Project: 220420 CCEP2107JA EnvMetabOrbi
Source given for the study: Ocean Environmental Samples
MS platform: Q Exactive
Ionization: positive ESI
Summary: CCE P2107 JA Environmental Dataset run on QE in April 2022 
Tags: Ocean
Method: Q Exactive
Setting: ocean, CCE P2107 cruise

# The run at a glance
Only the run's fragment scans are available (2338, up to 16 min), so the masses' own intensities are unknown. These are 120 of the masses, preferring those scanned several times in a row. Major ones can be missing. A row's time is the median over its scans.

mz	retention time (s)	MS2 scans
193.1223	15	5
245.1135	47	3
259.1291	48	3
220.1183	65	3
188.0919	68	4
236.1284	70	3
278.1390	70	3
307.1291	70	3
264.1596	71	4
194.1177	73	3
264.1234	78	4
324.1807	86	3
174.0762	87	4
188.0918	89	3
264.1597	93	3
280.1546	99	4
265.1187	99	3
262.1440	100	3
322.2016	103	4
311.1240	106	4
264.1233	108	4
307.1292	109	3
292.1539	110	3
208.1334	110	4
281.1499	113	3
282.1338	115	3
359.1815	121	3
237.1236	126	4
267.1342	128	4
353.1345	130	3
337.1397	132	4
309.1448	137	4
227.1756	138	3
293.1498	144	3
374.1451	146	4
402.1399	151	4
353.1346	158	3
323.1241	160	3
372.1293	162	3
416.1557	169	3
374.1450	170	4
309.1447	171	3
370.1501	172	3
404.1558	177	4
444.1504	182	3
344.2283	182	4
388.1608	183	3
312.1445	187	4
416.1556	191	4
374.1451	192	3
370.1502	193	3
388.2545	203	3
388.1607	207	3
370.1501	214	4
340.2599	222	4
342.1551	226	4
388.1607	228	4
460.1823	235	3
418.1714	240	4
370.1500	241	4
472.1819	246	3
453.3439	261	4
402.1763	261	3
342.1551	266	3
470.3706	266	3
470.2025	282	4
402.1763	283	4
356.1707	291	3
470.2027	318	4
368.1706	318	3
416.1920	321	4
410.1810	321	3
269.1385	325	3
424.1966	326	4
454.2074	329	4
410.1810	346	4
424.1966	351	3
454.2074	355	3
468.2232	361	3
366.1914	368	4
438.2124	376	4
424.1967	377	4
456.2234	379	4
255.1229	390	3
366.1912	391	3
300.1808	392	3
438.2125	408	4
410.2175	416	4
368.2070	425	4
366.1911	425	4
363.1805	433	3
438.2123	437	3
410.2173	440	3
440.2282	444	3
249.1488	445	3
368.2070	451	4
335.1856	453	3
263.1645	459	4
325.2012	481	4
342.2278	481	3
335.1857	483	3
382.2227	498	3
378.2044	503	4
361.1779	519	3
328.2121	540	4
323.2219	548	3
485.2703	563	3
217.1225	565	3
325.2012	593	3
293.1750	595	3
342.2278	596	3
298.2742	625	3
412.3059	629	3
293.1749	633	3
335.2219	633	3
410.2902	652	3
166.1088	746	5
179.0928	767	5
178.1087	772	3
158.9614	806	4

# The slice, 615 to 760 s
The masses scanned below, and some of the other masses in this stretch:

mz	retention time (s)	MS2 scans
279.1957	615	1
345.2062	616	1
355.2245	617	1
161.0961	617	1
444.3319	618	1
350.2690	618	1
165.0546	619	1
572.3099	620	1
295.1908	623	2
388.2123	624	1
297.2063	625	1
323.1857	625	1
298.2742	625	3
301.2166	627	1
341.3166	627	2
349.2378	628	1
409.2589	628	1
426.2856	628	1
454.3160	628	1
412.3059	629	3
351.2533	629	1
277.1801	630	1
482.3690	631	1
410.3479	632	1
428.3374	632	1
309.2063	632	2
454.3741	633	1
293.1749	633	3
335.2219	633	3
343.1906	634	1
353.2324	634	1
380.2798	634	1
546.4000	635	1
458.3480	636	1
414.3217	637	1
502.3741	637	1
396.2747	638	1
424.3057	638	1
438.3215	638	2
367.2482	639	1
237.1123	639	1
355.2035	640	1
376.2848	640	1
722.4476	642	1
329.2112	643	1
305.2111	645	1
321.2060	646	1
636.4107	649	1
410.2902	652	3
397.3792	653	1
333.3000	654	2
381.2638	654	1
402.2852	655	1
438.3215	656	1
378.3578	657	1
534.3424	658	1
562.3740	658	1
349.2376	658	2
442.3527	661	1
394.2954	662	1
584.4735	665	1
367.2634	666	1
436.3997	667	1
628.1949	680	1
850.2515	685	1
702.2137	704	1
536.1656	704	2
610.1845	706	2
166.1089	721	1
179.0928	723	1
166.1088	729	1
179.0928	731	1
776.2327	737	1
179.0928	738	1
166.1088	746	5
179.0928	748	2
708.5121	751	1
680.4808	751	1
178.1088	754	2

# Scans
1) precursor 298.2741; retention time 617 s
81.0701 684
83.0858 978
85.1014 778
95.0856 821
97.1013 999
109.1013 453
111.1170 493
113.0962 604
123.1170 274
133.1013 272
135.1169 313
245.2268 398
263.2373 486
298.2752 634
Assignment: Composition C18H36NO2+; not identified further.
Fragment ions: 298.2752 C18H36NO2+ (precursor); 263.2373 C18H31O+ (H2O + NH3 lost); 245.2268 C18H29+ (2 H2O + NH3 lost); 135.1169 C10H15+; 133.1013 C10H13+; 123.1170 C9H15+; 113.0962 C7H13O+; 111.1170 C8H15+; 109.1013 C8H13+; 97.1013 C7H13+; 95.0856 C7H11+; 85.1014 C6H13+; 83.0858 C6H11+; 81.0701 C6H9+

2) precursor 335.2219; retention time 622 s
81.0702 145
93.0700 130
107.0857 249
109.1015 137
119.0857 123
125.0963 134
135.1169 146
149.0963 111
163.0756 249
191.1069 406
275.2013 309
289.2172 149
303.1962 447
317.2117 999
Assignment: Composition C20H31O4+; not identified further.
Fragment ions: 317.2117 C20H29O3+ (H2O lost); 303.1962 C19H27O3+ (CH4O lost); 289.2172 C19H29O2+ (CH2O2 lost); 275.2013 C18H27O2+ (C2H4O2 lost); 191.1069 C12H15O2+; 163.0756 C10H11O2+; 149.0963 C10H13O+; 135.1169 C10H15+; 125.0963 C8H13O+; 119.0857 C9H11+; 109.1015 C8H13+; 107.0857 C8H11+; 93.0700 C7H9+; 81.0702 C6H9+

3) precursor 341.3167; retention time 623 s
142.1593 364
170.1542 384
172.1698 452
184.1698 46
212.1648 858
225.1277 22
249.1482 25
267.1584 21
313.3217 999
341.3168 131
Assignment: Likely formula C20H40N2O2 ([M+H]+, ion C20H41N2O2+).
Fragment ions: 341.3168 C20H41N2O2+ (precursor); 313.3217 C19H41N2O+ (CO lost); 212.1648 C12H22NO2+; 184.1698 C11H22NO+; 172.1698 C10H22NO+; 170.1542 C10H20NO+; 142.1593 C9H20N+

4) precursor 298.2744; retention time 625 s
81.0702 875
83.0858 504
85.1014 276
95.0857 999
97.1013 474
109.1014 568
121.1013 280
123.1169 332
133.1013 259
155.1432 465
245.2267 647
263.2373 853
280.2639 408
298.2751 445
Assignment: Composition C18H36NO2+; not identified further.
Fragment ions: 298.2751 C18H36NO2+ (precursor); 280.2639 C18H34NO+ (H2O lost); 263.2373 C18H31O+ (H2O + NH3 lost); 245.2267 C18H29+ (2 H2O + NH3 lost); 155.1432 C10H19O+; 133.1013 C10H13+; 123.1169 C9H15+; 121.1013 C9H13+; 109.1014 C8H13+; 97.1013 C7H13+; 95.0857 C7H11+; 85.1014 C6H13+; 83.0858 C6H11+; 81.0702 C6H9+

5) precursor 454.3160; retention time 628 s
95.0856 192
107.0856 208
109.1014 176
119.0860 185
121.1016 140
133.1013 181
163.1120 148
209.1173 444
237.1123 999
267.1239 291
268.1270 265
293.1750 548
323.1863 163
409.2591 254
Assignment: Likely formula C25H40O6 ([M+NH4]+, ion C25H44NO6+). This scan alone may not settle the call.
Fragment ions: 409.2591 C23H37O6+ (C2H7N lost); 323.1863 C18H27O5+; 293.1750 C17H25O4+; 267.1239 C14H19O5+; 237.1123 C13H17O4+; 209.1173 C12H17O3+; 163.1120 C11H15O+; 133.1013 C10H13+; 121.1016 C9H13+; 119.0860 C9H11+; 109.1014 C8H13+; 107.0856 C8H11+; 95.0856 C7H11+

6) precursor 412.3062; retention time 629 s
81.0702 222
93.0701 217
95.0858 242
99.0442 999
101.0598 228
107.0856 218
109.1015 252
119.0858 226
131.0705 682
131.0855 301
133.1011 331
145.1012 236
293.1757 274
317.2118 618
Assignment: Likely formula C23H38O5 ([M+NH4]+, ion C23H42NO5+).
Fragment ions: 317.2118 C20H29O3+; 145.1012 C11H13+; 133.1011 C10H13+; 131.0855 C10H11+; 131.0705 C6H11O3+; 119.0858 C9H11+; 109.1015 C8H13+; 107.0856 C8H11+; 101.0598 C5H9O2+; 99.0442 C5H7O2+; 95.0858 C7H11+; 93.0701 C7H9+; 81.0702 C6H9+

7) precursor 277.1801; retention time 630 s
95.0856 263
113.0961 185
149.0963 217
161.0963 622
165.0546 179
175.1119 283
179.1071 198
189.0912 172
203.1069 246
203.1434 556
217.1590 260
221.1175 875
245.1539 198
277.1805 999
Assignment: Composition C17H25O3+; not identified further.
Fragment ions: 277.1805 C17H25O3+ (precursor); 245.1539 C16H21O2+ (CH4O lost); 221.1175 C13H17O3+ (C4H8 lost); 217.1590 C15H21O+ (C2H4O2 lost); 203.1434 C14H19O+ (C3H6O2 lost); 203.1069 C13H15O2+ (C4H10O lost); 189.0912 C12H13O2+ (C5H12O lost); 179.1071 C11H15O2+ (C6H10O lost); 175.1119 C12H15O+; 165.0546 C9H9O3+; 161.0963 C11H13O+; 149.0963 C10H13O+; 113.0961 C7H13O+; 95.0856 C7H11+

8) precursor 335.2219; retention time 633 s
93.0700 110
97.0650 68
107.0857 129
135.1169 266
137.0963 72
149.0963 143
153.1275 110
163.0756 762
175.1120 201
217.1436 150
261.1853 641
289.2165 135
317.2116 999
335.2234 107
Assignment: Composition C20H31O4+; not identified further.
Fragment ions: 335.2234 C20H31O4+ (precursor); 317.2116 C20H29O3+ (H2O lost); 289.2165 C19H29O2+ (CH2O2 lost); 261.1853 C17H25O2+ (C3H6O2 lost); 217.1436 C11H21O4+; 175.1120 C12H15O+; 163.0756 C10H11O2+; 153.1275 C10H17O+; 149.0963 C10H13O+; 137.0963 C9H13O+; 135.1169 C10H15+; 107.0857 C8H11+; 97.0650 C6H9O+; 93.0700 C7H9+

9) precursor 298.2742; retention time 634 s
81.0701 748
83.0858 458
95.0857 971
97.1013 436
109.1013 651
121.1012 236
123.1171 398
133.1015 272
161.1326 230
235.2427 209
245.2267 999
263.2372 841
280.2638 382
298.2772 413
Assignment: Composition C18H36NO2+; not identified further.
Fragment ions: 298.2772 C18H36NO2+ (precursor); 280.2638 C18H34NO+ (H2O lost); 263.2372 C18H31O+ (H2O + NH3 lost); 245.2267 C18H29+ (2 H2O + NH3 lost); 235.2427 C17H31+ (CH5NO2 lost); 161.1326 C12H17+; 133.1015 C10H13+; 123.1171 C9H15+; 121.1012 C9H13+; 109.1013 C8H13+; 97.1013 C7H13+; 95.0857 C7H11+; 83.0858 C6H11+; 81.0701 C6H9+

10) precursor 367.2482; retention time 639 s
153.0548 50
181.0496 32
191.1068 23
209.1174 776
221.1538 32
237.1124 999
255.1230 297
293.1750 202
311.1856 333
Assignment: Tentative composition C21H35O5+.
Fragment ions: 311.1856 C17H27O5+ (C4H8 lost); 293.1750 C17H25O4+ (C4H10O lost); 255.1230 C13H19O5+; 237.1124 C13H17O4+; 209.1174 C12H17O3+; 153.0548 C8H9O3+

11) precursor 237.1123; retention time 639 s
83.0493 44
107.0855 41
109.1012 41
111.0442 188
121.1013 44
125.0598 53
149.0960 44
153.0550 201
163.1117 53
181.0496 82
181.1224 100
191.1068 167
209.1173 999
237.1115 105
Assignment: Composition C13H17O4+; not identified further.
Fragment ions: 237.1115 C13H17O4+ (precursor); 209.1173 C12H17O3+ (CO lost); 191.1068 C12H15O2+ (CH2O2 lost); 181.1224 C11H17O2+ (C2O2 lost); 181.0496 C9H9O4+ (C4H8 lost); 163.1117 C11H15O+ (C2H2O3 lost); 153.0550 C8H9O3+ (C5H8O lost); 149.0960 C10H13O+ (C3H4O3 lost); 125.0598 C7H9O2+; 121.1013 C9H13+; 111.0442 C6H7O2+; 109.1012 C8H13+; 107.0855 C8H11+; 83.0493 C5H7O+

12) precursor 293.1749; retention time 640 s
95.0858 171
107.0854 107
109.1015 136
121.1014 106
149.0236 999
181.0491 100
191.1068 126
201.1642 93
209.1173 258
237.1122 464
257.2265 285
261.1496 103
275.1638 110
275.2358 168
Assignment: Composition C17H25O4+; not identified further.
Fragment ions: 275.1638 C17H23O3+ (H2O lost); 261.1496 C16H21O3+ (CH4O lost); 237.1122 C13H17O4+ (C4H8 lost); 209.1173 C12H17O3+ (C5H8O lost); 201.1642 C15H21+ (C2H4O4 lost); 191.1068 C12H15O2+; 181.0491 C9H9O4+; 149.0236 C8H5O3+; 121.1014 C9H13+; 109.1015 C8H13+; 107.0854 C8H11+; 95.0858 C7H11+

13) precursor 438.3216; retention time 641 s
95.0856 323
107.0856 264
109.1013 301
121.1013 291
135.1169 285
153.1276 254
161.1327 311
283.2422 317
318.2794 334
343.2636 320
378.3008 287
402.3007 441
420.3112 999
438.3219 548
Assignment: Composition C25H44NO5+; not identified further.
Fragment ions: 438.3219 C25H44NO5+ (precursor); 420.3112 C25H42NO4+ (H2O lost); 402.3007 C25H40NO3+ (2 H2O lost); 378.3008 C23H40NO3+ (C2H4O2 lost); 343.2636 C23H35O2+; 318.2794 C21H36NO+; 161.1327 C12H17+; 153.1276 C10H17O+; 135.1169 C10H15+; 121.1013 C9H13+; 109.1013 C8H13+; 107.0856 C8H11+; 95.0856 C7H11+

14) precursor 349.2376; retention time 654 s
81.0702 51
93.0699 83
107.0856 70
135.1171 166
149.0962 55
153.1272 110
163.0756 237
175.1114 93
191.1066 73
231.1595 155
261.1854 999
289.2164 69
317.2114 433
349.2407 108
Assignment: Composition C21H33O4+; not identified further.
Fragment ions: 349.2407 C21H33O4+ (precursor); 317.2114 C20H29O3+ (CH4O lost); 289.2164 C19H29O2+ (C2H4O2 lost); 261.1854 C17H25O2+ (C4H8O2 lost); 231.1595 C12H23O4+; 191.1066 C12H15O2+; 175.1114 C12H15O+; 163.0756 C10H11O2+; 153.1272 C10H17O+; 149.0962 C10H13O+; 135.1171 C10H15+; 107.0856 C8H11+; 93.0699 C7H9+; 81.0702 C6H9+

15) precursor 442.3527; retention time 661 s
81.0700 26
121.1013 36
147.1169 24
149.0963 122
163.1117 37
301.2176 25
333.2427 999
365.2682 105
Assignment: Tentative composition C25H48NO5+. Another ion of the same compound would help confirm this. Some main peaks are unassigned, so the spectrum may be mixed.

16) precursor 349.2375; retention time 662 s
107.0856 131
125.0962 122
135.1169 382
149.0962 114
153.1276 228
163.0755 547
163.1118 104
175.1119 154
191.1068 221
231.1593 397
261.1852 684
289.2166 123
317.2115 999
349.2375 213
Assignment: Composition C21H33O4+; not identified further.
Fragment ions: 349.2375 C21H33O4+ (precursor); 317.2115 C20H29O3+ (CH4O lost); 289.2166 C19H29O2+ (C2H4O2 lost); 261.1852 C17H25O2+ (C4H8O2 lost); 231.1593 C12H23O4+; 191.1068 C12H15O2+; 175.1119 C12H15O+; 163.1118 C11H15O+; 163.0755 C10H11O2+; 153.1276 C10H17O+; 149.0962 C10H13O+; 135.1169 C10H15+; 125.0962 C8H13O+; 107.0856 C8H11+

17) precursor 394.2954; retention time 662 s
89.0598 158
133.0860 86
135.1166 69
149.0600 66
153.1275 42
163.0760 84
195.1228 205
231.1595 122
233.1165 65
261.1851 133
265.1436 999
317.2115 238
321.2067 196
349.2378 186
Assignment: Likely formula C23H36O4 ([M+NH4]+, ion C23H40NO4+).
Fragment ions: 349.2378 C21H33O4+ (C2H7N lost); 321.2067 C19H29O4+ (C4H11N lost); 317.2115 C20H29O3+; 265.1436 C15H21O4+; 261.1851 C17H25O2+; 231.1595 C12H23O4+; 163.0760 C10H11O2+; 153.1275 C10H17O+; 149.0600 C9H9O2+; 135.1166 C10H15+

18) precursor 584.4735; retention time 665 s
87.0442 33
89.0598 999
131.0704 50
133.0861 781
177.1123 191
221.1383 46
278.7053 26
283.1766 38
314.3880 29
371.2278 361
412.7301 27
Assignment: [M+NH4]+ of C30H62O9; a weak lead is CCCCCCCCCCCCCCOCCOCCOCCOCCOCCOCCOCCOCCO or something close to it.
Fragment ions: 371.2278 C16H35O9+; 221.1383 C10H21O5+; 177.1123 C8H17O4+; 133.0861 C6H13O3+; 131.0704 C6H11O3+; 89.0598 C4H9O2+

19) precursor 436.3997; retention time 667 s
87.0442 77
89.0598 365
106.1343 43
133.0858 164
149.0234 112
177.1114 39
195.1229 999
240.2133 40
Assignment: [M+NH4]+ of C24H50O5; a weak lead is 2-[2-[2-(2-hexadecoxyethoxy)ethoxy]ethoxy]ethanol, CCCCCCCCCCCCCCCCOCCOCCOCCOCCO or something close to it.
Fragment ions: 195.1229 C8H19O5+; 87.0442 C4H7O2+

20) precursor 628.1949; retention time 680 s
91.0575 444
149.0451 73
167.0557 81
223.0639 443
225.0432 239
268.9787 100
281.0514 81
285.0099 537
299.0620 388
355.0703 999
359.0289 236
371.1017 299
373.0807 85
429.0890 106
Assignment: Reads as siloxane background ion.

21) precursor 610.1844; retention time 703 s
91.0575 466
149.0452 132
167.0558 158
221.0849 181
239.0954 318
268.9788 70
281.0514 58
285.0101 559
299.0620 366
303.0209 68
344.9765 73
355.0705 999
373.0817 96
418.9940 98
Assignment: Reads as siloxane background ion.

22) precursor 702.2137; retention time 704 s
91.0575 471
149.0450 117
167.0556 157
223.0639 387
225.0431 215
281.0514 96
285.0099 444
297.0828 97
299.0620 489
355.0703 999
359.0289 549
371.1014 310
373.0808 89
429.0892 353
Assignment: Reads as siloxane background ion.

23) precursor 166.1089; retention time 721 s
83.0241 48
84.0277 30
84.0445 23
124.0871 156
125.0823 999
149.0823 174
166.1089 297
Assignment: Composition C7H12N5+; not identified further.
Fragment ions: 166.1089 C7H12N5+ (precursor); 149.0823 C7H9N4+ (NH3 lost); 125.0823 C5H9N4+ (C2H3N lost); 124.0871 C6H10N3+ (CH2N2 lost)

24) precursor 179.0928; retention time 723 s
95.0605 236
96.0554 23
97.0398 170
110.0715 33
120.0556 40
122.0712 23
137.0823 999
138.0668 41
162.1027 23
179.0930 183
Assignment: Composition C8H11N4O+; not identified further.
Fragment ions: 179.0930 C8H11N4O+ (precursor); 138.0668 C6H8N3O+ (C2H3N lost); 137.0823 C6H9N4+ (C2H2O lost); 97.0398 C4H5N2O+ (C4H6N2 lost); 95.0605 C5H7N2+ (C3H4N2O lost)

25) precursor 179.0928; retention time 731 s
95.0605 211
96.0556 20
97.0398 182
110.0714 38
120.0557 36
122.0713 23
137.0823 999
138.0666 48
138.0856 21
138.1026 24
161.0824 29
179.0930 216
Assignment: Composition C8H11N4O+; not identified further.
Fragment ions: 179.0930 C8H11N4O+ (precursor); 138.0666 C6H8N3O+ (C2H3N lost); 137.0823 C6H9N4+ (C2H2O lost); 97.0398 C4H5N2O+ (C4H6N2 lost); 95.0605 C5H7N2+ (C3H4N2O lost)

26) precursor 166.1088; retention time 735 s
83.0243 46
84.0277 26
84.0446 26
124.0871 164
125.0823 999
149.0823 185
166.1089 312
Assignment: Composition C7H12N5+; not identified further.
Fragment ions: 166.1089 C7H12N5+ (precursor); 149.0823 C7H9N4+ (NH3 lost); 125.0823 C5H9N4+ (C2H3N lost); 124.0871 C6H10N3+ (CH2N2 lost)

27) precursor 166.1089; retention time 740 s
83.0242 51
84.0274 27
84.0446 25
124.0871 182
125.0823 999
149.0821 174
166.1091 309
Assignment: Composition C7H12N5+; not identified further.
Fragment ions: 166.1091 C7H12N5+ (precursor); 149.0821 C7H9N4+ (NH3 lost); 125.0823 C5H9N4+ (C2H3N lost); 124.0871 C6H10N3+ (CH2N2 lost)

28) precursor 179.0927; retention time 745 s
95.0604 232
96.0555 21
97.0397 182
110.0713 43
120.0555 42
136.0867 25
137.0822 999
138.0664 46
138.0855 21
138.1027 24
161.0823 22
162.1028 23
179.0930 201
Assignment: Composition C8H11N4O+; not identified further.
Fragment ions: 179.0930 C8H11N4O+ (precursor); 138.0664 C6H8N3O+ (C2H3N lost); 137.0822 C6H9N4+ (C2H2O lost); 120.0555 C6H6N3+ (C2H5NO lost); 110.0713 C5H8N3+ (C3H3NO lost); 97.0397 C4H5N2O+ (C4H6N2 lost); 95.0604 C5H7N2+ (C3H4N2O lost)

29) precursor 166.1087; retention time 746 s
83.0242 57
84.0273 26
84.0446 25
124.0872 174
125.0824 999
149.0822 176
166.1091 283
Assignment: Composition C7H12N5+; not identified further.
Fragment ions: 166.1091 C7H12N5+ (precursor); 149.0822 C7H9N4+ (NH3 lost); 125.0824 C5H9N4+ (C2H3N lost); 124.0872 C6H10N3+ (CH2N2 lost)

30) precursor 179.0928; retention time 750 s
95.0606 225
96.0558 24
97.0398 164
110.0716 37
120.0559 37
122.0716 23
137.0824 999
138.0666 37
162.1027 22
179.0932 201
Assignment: Composition C8H11N4O+; not identified further.
Fragment ions: 179.0932 C8H11N4O+ (precursor); 137.0824 C6H9N4+ (C2H2O lost); 97.0398 C4H5N2O+ (C4H6N2 lost); 95.0606 C5H7N2+ (C3H4N2O lost)

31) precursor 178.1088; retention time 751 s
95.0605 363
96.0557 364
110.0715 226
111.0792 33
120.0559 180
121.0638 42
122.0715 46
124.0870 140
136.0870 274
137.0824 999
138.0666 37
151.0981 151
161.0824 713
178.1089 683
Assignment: Composition C8H12N5+; not identified further.
Fragment ions: 178.1089 C8H12N5+ (precursor); 161.0824 C8H9N4+ (NH3 lost); 151.0981 C7H11N4+ (HCN lost); 137.0824 C6H9N4+ (C2H3N lost); 136.0870 C7H10N3+ (CH2N2 lost); 124.0870 C6H10N3+ (C2H2N2 lost); 122.0715 C6H8N3+ (C2H4N2 lost); 120.0559 C6H6N3+ (C2H6N2 lost); 110.0715 C5H8N3+ (C3H4N2 lost); 96.0557 C4H6N3+ (C4H6N2 lost); 95.0605 C5H7N2+ (C3H5N3 lost)

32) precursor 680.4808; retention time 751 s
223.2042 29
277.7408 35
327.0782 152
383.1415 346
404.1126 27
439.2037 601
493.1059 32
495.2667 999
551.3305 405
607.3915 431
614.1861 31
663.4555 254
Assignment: Likely Tris(2,4-di-tert-butylphenyl)phosphate, CC(C)(C)c1ccc(OP(=O)(Oc2ccc(C(C)(C)C)cc2C(C)(C)C)Oc2ccc(C(C)(C)C)cc2C(C)(C)C)c(C(C)(C)C)c1 (C42H63O4P, [M+NH4]+). Class: Organic phosphoric acids and derivatives.
Fragment ions: 663.4555 C42H64O4P+ (NH3 lost); 607.3915 C38H56O4P+ (C4H11N lost); 551.3305 C34H48O4P+; 495.2667 C30H40O4P+; 439.2037 C26H32O4P+; 383.1415 C22H24O4P+; 327.0782 C18H16O4P+
Possible structures for C42H63O4P [M+NH4]+ (probability): Tris(2,4-di-tert-butylphenyl)phosphate, CC(C)(C)c1ccc(OP(=O)(Oc2ccc(C(C)(C)C)cc2C(C)(C)C)Oc2ccc(C(C)(C)C)cc2C(C)(C)C)c(C(C)(C)C)c1 0.84; other 0.16

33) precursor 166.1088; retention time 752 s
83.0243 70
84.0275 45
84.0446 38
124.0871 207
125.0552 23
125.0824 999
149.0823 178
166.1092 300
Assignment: Composition C7H12N5+; not identified further.
Fragment ions: 166.1092 C7H12N5+ (precursor); 149.0823 C7H9N4+ (NH3 lost); 125.0824 C5H9N4+ (C2H3N lost); 124.0871 C6H10N3+ (CH2N2 lost)

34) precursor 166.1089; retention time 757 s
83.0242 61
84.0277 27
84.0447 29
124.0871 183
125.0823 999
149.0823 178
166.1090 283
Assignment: Composition C7H12N5+; not identified further.
Fragment ions: 166.1090 C7H12N5+ (precursor); 149.0823 C7H9N4+ (NH3 lost); 125.0823 C5H9N4+ (C2H3N lost); 124.0871 C6H10N3+ (CH2N2 lost)

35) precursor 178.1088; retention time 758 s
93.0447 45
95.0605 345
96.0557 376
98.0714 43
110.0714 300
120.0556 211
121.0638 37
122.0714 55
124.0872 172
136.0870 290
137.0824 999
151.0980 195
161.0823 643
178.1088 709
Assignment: Composition C8H12N5+; not identified further.
Fragment ions: 178.1088 C8H12N5+ (precursor); 161.0823 C8H9N4+ (NH3 lost); 151.0980 C7H11N4+ (HCN lost); 137.0824 C6H9N4+ (C2H3N lost); 136.0870 C7H10N3+ (CH2N2 lost); 124.0872 C6H10N3+ (C2H2N2 lost); 122.0714 C6H8N3+ (C2H4N2 lost); 120.0556 C6H6N3+ (C2H6N2 lost); 110.0714 C5H8N3+ (C3H4N2 lost); 98.0714 C4H8N3+ (C4H4N2 lost); 96.0557 C4H6N3+ (C4H6N2 lost); 95.0605 C5H7N2+ (C3H5N3 lost); 93.0447 C5H5N2+ (C3H7N3 lost)

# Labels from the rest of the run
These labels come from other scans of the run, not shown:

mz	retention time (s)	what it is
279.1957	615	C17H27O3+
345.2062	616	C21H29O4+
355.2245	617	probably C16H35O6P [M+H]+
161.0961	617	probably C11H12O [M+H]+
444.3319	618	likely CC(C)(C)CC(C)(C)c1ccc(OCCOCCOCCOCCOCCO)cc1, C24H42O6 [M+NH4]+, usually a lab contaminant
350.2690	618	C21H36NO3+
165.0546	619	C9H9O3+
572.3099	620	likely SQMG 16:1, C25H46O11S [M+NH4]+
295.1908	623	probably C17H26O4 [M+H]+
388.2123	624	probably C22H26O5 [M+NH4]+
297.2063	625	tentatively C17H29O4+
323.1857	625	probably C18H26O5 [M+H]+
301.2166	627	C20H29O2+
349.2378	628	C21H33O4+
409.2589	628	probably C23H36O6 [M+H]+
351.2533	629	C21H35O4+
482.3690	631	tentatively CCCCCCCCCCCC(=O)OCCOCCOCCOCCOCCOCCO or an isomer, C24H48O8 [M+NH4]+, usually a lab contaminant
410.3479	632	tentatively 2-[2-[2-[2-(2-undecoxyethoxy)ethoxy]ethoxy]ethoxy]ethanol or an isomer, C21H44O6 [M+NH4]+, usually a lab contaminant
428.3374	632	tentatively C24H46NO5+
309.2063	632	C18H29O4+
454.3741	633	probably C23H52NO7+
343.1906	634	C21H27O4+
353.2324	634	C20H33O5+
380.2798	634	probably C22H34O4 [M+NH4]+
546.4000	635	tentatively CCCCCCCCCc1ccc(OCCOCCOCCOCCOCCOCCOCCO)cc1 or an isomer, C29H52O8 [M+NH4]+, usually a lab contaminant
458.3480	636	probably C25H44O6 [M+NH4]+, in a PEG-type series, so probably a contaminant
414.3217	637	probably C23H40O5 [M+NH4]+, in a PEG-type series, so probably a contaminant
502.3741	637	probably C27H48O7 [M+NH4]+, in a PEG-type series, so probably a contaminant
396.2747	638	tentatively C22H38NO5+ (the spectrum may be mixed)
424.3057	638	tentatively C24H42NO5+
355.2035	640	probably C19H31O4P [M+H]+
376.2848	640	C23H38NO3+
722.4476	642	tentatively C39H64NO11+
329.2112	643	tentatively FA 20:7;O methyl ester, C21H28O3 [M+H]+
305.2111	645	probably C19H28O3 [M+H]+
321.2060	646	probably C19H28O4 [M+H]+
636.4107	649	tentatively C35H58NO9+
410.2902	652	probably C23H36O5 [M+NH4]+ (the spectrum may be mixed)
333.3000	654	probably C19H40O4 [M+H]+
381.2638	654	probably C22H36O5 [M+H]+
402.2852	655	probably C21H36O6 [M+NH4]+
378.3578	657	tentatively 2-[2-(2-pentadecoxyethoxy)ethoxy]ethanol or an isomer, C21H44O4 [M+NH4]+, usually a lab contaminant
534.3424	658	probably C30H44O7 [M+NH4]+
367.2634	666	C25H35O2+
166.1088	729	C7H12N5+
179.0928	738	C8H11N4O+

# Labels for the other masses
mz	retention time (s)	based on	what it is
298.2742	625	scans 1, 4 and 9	C18H36NO2+
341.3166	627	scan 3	probably C20H40N2O2 [M+H]+
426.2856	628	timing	probably [M+NH4]+ of the molecule that gives 409.2589 (C23H36O6)
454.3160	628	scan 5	probably C25H40O6 [M+NH4]+
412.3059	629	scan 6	probably C23H38O5 [M+NH4]+
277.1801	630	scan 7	C17H25O3+
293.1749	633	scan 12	C17H25O4+
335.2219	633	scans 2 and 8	C20H31O4+
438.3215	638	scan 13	C25H44NO5+
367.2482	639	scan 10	tentatively C21H35O5+
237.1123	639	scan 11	C13H17O4+
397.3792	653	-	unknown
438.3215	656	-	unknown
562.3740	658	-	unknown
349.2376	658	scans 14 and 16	C21H33O4+
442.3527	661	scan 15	tentatively C25H48NO5+ (the spectrum may be mixed)
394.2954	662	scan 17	probably C23H36O4 [M+NH4]+
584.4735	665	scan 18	tentatively CCCCCCCCCCCCCCOCCOCCOCCOCCOCCOCCOCCOCCO or an isomer, C30H62O9 [M+NH4]+, usually a lab contaminant
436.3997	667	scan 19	tentatively 2-[2-[2-(2-hexadecoxyethoxy)ethoxy]ethoxy]ethanol or an isomer, C24H50O5 [M+NH4]+, usually a lab contaminant
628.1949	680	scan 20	probably a siloxane background ion
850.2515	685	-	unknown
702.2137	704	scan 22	probably a siloxane background ion
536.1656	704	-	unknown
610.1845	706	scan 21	probably a siloxane background ion
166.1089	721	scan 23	C7H12N5+
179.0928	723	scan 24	C8H11N4O+
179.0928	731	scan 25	C8H11N4O+
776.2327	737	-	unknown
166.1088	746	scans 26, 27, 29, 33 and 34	C7H12N5+
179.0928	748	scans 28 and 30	C8H11N4O+
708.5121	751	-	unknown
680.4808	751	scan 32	likely Tris(2,4-di-tert-butylphenyl)phosphate, C42H63O4P [M+NH4]+, usually a lab contaminant
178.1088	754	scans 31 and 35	C8H12N5+

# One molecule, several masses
- At 628 s, 2 masses probably come from one molecule, C23H36O6: 409.2589 [M+H]+ and 426.2856 [M+NH4]+.